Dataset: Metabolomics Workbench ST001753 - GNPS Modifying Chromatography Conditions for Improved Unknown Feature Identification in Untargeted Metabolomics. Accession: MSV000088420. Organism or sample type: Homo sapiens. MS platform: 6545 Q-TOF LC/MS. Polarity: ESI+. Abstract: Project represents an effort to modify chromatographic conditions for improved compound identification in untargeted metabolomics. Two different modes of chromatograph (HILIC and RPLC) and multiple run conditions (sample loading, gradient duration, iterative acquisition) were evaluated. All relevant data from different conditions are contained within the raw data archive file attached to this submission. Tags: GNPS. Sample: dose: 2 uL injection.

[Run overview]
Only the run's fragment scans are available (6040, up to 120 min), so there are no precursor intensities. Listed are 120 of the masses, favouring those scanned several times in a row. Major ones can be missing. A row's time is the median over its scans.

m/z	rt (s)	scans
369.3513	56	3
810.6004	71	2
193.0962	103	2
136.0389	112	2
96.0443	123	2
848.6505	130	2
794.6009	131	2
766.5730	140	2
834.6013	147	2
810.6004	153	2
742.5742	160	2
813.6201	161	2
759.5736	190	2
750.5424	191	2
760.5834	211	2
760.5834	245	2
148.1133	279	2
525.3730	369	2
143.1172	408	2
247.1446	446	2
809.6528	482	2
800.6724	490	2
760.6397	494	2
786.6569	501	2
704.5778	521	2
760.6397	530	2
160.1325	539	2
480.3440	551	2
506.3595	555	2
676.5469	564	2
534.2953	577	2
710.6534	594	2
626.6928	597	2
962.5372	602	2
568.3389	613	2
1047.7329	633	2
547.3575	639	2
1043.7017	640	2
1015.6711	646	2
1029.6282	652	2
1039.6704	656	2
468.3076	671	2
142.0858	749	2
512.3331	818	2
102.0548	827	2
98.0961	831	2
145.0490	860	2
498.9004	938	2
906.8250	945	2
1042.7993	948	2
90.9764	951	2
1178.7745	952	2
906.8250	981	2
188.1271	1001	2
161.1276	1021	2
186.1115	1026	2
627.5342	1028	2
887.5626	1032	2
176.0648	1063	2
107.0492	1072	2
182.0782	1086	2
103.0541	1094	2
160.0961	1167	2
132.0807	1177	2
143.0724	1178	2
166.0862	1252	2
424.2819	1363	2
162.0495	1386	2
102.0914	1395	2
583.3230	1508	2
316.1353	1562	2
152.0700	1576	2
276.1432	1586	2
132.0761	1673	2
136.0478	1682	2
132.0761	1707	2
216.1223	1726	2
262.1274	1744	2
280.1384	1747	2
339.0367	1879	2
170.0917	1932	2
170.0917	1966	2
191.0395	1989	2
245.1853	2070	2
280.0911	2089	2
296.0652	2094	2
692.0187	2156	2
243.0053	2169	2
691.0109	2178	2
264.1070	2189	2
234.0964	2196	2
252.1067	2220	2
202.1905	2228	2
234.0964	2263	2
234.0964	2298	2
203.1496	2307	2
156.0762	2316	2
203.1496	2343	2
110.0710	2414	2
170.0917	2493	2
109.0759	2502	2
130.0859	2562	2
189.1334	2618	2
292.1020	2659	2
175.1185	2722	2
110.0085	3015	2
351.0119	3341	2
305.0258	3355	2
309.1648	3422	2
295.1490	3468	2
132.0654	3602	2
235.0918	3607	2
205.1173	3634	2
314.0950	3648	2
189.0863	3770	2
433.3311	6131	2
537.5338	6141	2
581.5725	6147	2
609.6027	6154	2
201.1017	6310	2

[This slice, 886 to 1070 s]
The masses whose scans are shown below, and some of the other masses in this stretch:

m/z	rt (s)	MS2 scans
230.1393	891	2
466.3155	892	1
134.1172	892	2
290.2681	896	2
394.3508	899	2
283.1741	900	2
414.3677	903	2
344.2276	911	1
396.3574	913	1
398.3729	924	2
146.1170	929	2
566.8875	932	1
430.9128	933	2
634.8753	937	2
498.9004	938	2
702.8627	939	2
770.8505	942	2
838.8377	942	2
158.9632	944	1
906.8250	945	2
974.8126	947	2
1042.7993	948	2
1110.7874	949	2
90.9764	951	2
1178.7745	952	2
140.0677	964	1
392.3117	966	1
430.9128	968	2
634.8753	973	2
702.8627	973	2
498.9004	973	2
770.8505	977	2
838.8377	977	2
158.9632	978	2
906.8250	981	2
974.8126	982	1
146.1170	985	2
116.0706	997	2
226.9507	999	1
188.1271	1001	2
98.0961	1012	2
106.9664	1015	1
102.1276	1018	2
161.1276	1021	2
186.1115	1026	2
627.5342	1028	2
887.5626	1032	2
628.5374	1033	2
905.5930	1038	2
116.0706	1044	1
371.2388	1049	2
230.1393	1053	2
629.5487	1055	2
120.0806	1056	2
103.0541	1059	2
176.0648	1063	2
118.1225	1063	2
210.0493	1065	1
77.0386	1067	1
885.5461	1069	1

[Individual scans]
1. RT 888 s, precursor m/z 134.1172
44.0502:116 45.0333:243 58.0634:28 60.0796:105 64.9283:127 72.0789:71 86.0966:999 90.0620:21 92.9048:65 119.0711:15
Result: Likely formula C6H15NO2 ([M+H]+, ion C6H16NO2+).
Annotated peaks:
m/z 44.0502 C2H6N+ (loss of C4H10O2)
m/z 45.0333 C2H5O+ (loss of C4H11NO)
m/z 86.0966 C5H12N+ (loss of CH4O2)

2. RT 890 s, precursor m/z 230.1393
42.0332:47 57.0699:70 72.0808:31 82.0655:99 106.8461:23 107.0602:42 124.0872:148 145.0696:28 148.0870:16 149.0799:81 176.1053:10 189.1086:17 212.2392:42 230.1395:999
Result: Tentative composition C12H16N5+.
Annotated peaks:
m/z 42.0332 C2H4N+
m/z 57.0699 C4H9+
m/z 72.0808 C4H10N+
m/z 82.0655 C5H8N+
m/z 107.0602 C6H7N2+
m/z 124.0872 C6H10N3+
m/z 148.0870 C8H10N3+ (loss of C4H6N2)
m/z 230.1395 C12H16N5+ precursor

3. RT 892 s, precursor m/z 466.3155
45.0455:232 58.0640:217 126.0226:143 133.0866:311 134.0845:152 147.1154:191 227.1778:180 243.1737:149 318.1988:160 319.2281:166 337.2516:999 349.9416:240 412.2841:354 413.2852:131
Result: Tentatively glycocholic acid, CC(CCC(=O)NCC(=O)O)C1CCC2C3C(O)CC4CC(O)CCC4(C)C3CC(O)C12C or a related isomer (C26H43NO6, [M+H]+).
Annotated peaks:
m/z 58.0640 C3H8N+
m/z 227.1778 C17H23+
m/z 243.1737 C17H23O+
m/z 318.1988 C23H26O+•
m/z 319.2281 C20H31O3+
m/z 337.2516 C24H33O+
m/z 412.2841 C26H38NO3+ (loss of 3 H2O)

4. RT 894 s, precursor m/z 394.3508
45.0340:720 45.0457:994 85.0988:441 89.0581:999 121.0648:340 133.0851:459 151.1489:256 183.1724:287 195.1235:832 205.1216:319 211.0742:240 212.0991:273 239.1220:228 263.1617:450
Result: Ion formula C21H48NO5+; adduct and structure open. This scan alone may not settle the call. Much of the strong signal is not assigned to this ion.

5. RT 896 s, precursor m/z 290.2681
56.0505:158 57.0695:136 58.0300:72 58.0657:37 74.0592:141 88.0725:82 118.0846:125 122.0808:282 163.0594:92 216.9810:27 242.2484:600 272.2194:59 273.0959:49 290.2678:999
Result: Likely formula C16H35NO3 ([M+H]+, ion C16H36NO3+). This scan alone may not settle the call.
Annotated peaks:
m/z 57.0695 C4H9+
m/z 58.0657 C3H8N+
m/z 74.0592 C3H8NO+
m/z 122.0808 C4H12NO3+
m/z 242.2484 C15H32NO+ (loss of CH4O2)
m/z 290.2678 C16H36NO3+ precursor
Possible structures for C16H35NO3 [M+H]+ (probability):
N,N-bis(2-hydroxyethyl)dodecan-1-amine oxide, CCCCCCCCCCCC[N+]([O-])(CCO)CCO (37%)
not listed (63%)

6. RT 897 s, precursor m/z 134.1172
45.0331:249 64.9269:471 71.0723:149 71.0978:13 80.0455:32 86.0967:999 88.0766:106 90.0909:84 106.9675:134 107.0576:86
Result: Likely formula C6H15NO2 ([M+H]+, ion C6H16NO2+).
Annotated peaks:
m/z 45.0331 C2H5O+ (loss of C4H11NO)
m/z 86.0967 C5H12N+ (loss of CH4O2)
m/z 88.0766 C4H10NO+ (loss of C2H6O)
m/z 90.0909 C4H12NO+ (loss of C2H4O)

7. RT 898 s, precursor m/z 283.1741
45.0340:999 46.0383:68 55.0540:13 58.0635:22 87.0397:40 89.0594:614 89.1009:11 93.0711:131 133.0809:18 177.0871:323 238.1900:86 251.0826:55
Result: Tentative composition C12H27O7+. This scan alone may not settle the call.
Annotated peaks:
m/z 45.0340 C2H5O+
m/z 89.0594 C4H9O2+
Possible structures for C12H26O7 [M+H]+ (probability):
Hexaethylene glycol, OCCOCCOCCOCCOCCOCCO (24%)
not listed (76%)

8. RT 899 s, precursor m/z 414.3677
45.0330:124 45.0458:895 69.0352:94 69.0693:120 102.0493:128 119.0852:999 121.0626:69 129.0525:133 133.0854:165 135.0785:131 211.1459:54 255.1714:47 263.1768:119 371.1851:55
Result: Small ions: 119.0852 C9H11+, 69.0693 C5H9+, 45.0330 C2H5O+.

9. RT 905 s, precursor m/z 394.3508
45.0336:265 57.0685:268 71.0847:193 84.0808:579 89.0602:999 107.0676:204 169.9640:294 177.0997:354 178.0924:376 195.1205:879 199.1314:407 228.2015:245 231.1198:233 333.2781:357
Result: Ion formula C21H48NO5+; adduct and structure open. This scan alone may not settle the call.

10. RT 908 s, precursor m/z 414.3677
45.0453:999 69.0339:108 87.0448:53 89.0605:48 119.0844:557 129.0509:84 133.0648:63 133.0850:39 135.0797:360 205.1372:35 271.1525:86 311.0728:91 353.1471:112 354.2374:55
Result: Small ions: 87.0448 C4H7O2+, 69.0339 C4H5O+. Candidate ion formulas, none certain: C23H48N3O3+ 0.48.

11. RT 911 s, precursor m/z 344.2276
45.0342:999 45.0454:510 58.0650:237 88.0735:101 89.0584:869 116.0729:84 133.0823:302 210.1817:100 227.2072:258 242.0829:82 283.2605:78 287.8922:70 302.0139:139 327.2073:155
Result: Tentative composition C14H34NO8+. This scan alone may not settle the call.

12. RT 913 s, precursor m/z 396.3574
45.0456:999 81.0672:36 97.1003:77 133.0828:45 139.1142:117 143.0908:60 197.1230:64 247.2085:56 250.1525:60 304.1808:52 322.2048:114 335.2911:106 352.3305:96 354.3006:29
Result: Small ions: 97.1003 C7H13+. Candidate ion formulas, none certain: C23H46N3O2+ 0.22.

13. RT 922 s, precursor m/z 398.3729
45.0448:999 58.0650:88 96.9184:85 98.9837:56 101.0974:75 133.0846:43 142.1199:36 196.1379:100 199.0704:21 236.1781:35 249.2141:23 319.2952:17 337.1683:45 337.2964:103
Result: Small ions: 58.0650 C3H8N+. Candidate ion formulas, none certain: C23H48N3O2+ 0.14.

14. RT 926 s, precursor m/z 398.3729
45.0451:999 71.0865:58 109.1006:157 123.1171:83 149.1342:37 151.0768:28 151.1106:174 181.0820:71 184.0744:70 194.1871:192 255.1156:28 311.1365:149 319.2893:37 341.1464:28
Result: Small ions: 123.1171 C9H15+, 109.1006 C8H13+. Candidate ion formulas, none certain: C23H48N3O2+ 0.34.

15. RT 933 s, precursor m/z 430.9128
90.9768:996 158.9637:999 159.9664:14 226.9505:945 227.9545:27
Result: Reads as salt cluster ion.

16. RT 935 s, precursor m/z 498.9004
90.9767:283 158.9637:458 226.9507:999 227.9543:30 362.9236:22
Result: Reads as salt cluster ion.

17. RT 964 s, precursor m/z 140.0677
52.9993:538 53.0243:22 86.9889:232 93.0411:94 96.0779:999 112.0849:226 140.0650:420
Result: Likely formula C5H11NO2 ([M+Na]+, ion C5H11NNaO2+).
Annotated peaks:
m/z 52.9993 CH2NaO+ (loss of C4H9NO)
m/z 96.0779 C4H11NNa+ (loss of CO2)
Possible structures for C5H11NO2 [M+Na]+ (probability):
Amyl nitrite, CC(C)CCON=O (21%)
not listed (79%)

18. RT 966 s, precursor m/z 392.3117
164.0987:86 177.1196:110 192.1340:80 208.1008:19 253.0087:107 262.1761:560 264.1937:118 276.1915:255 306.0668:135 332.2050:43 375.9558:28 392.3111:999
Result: Candidate ion formulas, none certain: C19H42N3O5+ 0.12.

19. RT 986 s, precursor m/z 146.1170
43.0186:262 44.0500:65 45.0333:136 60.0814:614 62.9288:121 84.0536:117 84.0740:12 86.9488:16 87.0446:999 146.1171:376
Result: Likely formula C7H16NO2 ([M]+, ion C7H16NO2+).
Annotated peaks:
m/z 43.0186 C2H3O+
m/z 44.0500 C2H6N+
m/z 45.0333 C2H5O+
m/z 60.0814 C3H10N+ (loss of C4H6O2)
m/z 87.0446 C4H7O2+ (loss of C3H9N)
m/z 146.1171 C7H16NO2+ precursor
Possible structures for C7H16NO2 [M]+ (probability):
Deoxycarnitine, C[N+](C)(C)CCCC(=O)O (49%)
Acetylcholine, CC(=O)OCC[N+](C)(C)C (10%)
not listed (41%)

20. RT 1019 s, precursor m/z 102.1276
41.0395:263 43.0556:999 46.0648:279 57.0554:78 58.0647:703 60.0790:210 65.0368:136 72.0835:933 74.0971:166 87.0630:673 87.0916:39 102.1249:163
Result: Ion formula C6H16N+; adduct and structure open. Another ion of the same compound would help confirm this.

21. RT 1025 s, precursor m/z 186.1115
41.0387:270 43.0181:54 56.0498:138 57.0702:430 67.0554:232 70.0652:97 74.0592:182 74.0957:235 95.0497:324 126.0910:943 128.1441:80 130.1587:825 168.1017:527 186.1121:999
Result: Likely formula C9H15NO3 ([M+H]+, ion C9H16NO3+).
Annotated peaks:
m/z 41.0387 C3H5+
m/z 43.0181 C2H3O+
m/z 56.0498 C3H6N+
m/z 57.0702 C4H9+
m/z 70.0652 C4H8N+
m/z 74.0592 C3H8NO+
m/z 74.0957 C4H12N+
m/z 95.0497 C6H7O+ (loss of C3H9NO2)
m/z 126.0910 C7H12NO+ (loss of C2H4O2)
m/z 168.1017 C9H14NO2+ (loss of H2O)
m/z 186.1121 C9H16NO3+ precursor
Possible structures for C9H15NO3 [M+H]+ (probability):
Ecgonine, CN1C2CCC1C(C(=O)O)C(O)C2 (12%)
not listed (88%)

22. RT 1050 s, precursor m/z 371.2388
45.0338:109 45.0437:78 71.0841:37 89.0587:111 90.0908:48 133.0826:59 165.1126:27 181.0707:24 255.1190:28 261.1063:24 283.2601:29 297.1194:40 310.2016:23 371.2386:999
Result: Small ions: 90.0908 C4H12NO+, 89.0587 C4H9O2+, 45.0338 C2H5O+.

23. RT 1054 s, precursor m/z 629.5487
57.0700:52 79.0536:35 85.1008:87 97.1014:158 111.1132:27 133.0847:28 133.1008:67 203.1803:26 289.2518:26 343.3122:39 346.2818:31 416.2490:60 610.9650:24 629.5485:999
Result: Tentative composition C41H73O4+.
Annotated peaks:
m/z 57.0700 C4H9+
m/z 79.0536 C6H7+
m/z 85.1008 C6H13+
m/z 97.1014 C7H13+
m/z 133.1008 C10H13+
m/z 203.1803 C15H23+
m/z 289.2518 C20H33O+
m/z 629.5485 C41H73O4+ precursor
Possible structures for C41H72O4 [M+H]+ (probability):
CCCCCCC1CCC(C(=O)OC2CCC(C(C)(C)C3CCC(OC(=O)C4CCC(CCCCCC)CC4)CC3)CC2)CC1 (10%)
not listed (90%)

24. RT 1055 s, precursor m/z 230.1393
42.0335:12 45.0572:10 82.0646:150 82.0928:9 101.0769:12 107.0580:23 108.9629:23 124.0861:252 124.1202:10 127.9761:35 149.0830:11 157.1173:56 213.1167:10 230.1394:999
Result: Ion formula C12H16N5+; adduct and structure open. This scan alone may not settle the call.
Annotated peaks:
m/z 42.0335 C2H4N+
m/z 82.0646 C5H8N+
m/z 124.0861 C6H10N3+
m/z 230.1394 C12H16N5+ precursor

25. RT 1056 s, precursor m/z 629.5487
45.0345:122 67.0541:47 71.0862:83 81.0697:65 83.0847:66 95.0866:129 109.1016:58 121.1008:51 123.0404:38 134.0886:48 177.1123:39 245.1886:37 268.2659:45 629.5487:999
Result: Small ions: 121.1008 C9H13+, 109.1016 C8H13+, 83.0847 C6H11+, 81.0697 C6H9+, 71.0862 C5H11+, 67.0541 C5H7+.

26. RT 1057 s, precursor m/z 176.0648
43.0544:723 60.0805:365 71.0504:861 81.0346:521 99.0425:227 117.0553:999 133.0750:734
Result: Unknown.

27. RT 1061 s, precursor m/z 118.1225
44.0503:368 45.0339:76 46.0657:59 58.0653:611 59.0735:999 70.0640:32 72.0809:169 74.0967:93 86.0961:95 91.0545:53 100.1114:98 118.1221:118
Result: Likely N,N-Diethylethanolamine, CCN(CC)CCO (C6H15NO, [M+H]+).
Annotated peaks:
m/z 44.0503 C2H6N+ (loss of C4H10O)
m/z 45.0339 C2H5O+ (loss of C4H11N)
m/z 46.0657 C2H8N+ (loss of C4H8O)
m/z 58.0653 C3H8N+ (loss of C3H8O)
m/z 72.0809 C4H10N+ (loss of C2H6O)
m/z 74.0967 C4H12N+ (loss of C2H4O)
m/z 86.0961 C5H12N+ (loss of CH4O)
m/z 100.1114 C6H14N+ (loss of H2O)
m/z 118.1221 C6H16NO+ precursor
Possible structures for C6H15NO [M+H]+ (probability):
N,N-Diethylethanolamine, CCN(CC)CCO (80%)
not listed (20%)

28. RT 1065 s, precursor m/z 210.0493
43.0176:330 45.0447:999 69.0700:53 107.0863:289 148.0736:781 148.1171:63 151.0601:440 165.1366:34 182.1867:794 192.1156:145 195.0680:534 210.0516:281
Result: Small ions: 43.0176 C2H3O+.

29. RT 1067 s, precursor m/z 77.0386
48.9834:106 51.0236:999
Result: Tentative composition C6H5+.
Annotated peaks:
m/z 51.0236 C4H3+ (loss of C2H2)

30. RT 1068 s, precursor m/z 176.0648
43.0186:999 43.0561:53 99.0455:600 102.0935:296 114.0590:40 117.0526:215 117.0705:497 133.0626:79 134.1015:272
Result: Small ions: 117.0705 C9H9+.

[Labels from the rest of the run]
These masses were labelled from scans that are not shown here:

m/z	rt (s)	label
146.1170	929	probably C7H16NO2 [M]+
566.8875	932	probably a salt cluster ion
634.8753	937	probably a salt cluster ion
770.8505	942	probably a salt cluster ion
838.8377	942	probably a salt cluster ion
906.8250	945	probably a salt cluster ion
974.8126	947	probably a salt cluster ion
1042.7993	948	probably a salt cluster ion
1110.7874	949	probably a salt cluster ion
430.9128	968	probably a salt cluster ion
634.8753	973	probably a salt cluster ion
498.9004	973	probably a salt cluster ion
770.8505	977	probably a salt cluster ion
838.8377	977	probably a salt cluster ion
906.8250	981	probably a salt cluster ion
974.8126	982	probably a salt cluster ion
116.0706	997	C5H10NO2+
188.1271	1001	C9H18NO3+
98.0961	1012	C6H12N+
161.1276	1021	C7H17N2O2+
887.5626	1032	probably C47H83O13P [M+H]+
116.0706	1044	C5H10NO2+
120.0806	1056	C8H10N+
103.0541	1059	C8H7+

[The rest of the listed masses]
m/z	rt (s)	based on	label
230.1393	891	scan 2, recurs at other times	tentatively C12H16N5+ (perhaps background, or a peak's tail)
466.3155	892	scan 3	tentatively glycocholic acid or an isomer, C26H43NO6 [M+H]+
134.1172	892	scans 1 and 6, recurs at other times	probably C6H15NO2 [M+H]+ (perhaps background, or a peak's tail)
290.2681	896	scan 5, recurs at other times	probably C16H35NO3 [M+H]+ (perhaps background, or a peak's tail)
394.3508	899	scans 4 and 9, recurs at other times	probably C21H48NO5+ (the spectrum may be mixed) (perhaps background, or a peak's tail)
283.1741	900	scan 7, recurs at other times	tentatively C12H27O7+ (perhaps background, or a peak's tail)
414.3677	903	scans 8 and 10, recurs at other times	unknown (perhaps background, or a peak's tail)
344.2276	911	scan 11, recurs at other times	tentatively C14H34NO8+ (perhaps background, or a peak's tail)
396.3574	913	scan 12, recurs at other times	unknown (perhaps background, or a peak's tail)
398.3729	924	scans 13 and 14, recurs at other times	unknown (perhaps background, or a peak's tail)
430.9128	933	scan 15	probably a salt cluster ion
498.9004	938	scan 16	probably a salt cluster ion
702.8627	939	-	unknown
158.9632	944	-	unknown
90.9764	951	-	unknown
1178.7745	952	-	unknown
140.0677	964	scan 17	probably C5H11NO2 [M+Na]+
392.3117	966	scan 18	unknown
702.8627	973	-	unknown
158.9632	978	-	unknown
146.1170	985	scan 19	probably C7H16NO2 [M]+
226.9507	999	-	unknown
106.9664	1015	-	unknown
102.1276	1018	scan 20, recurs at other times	probably C6H16N+ (perhaps background, or a peak's tail)
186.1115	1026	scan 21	probably C9H15NO3 [M+H]+
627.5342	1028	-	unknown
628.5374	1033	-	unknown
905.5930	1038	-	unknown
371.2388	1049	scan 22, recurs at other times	unknown (perhaps background, or a peak's tail)
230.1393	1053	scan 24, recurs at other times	probably C12H16N5+ (perhaps background, or a peak's tail)
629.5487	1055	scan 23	tentatively C41H73O4+
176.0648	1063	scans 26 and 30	unknown
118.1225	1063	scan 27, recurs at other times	likely N,N-Diethylethanolamine, C6H15NO [M+H]+, usually a lab contaminant (perhaps background, or a peak's tail)
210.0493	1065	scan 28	unknown
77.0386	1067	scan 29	tentatively C6H5+
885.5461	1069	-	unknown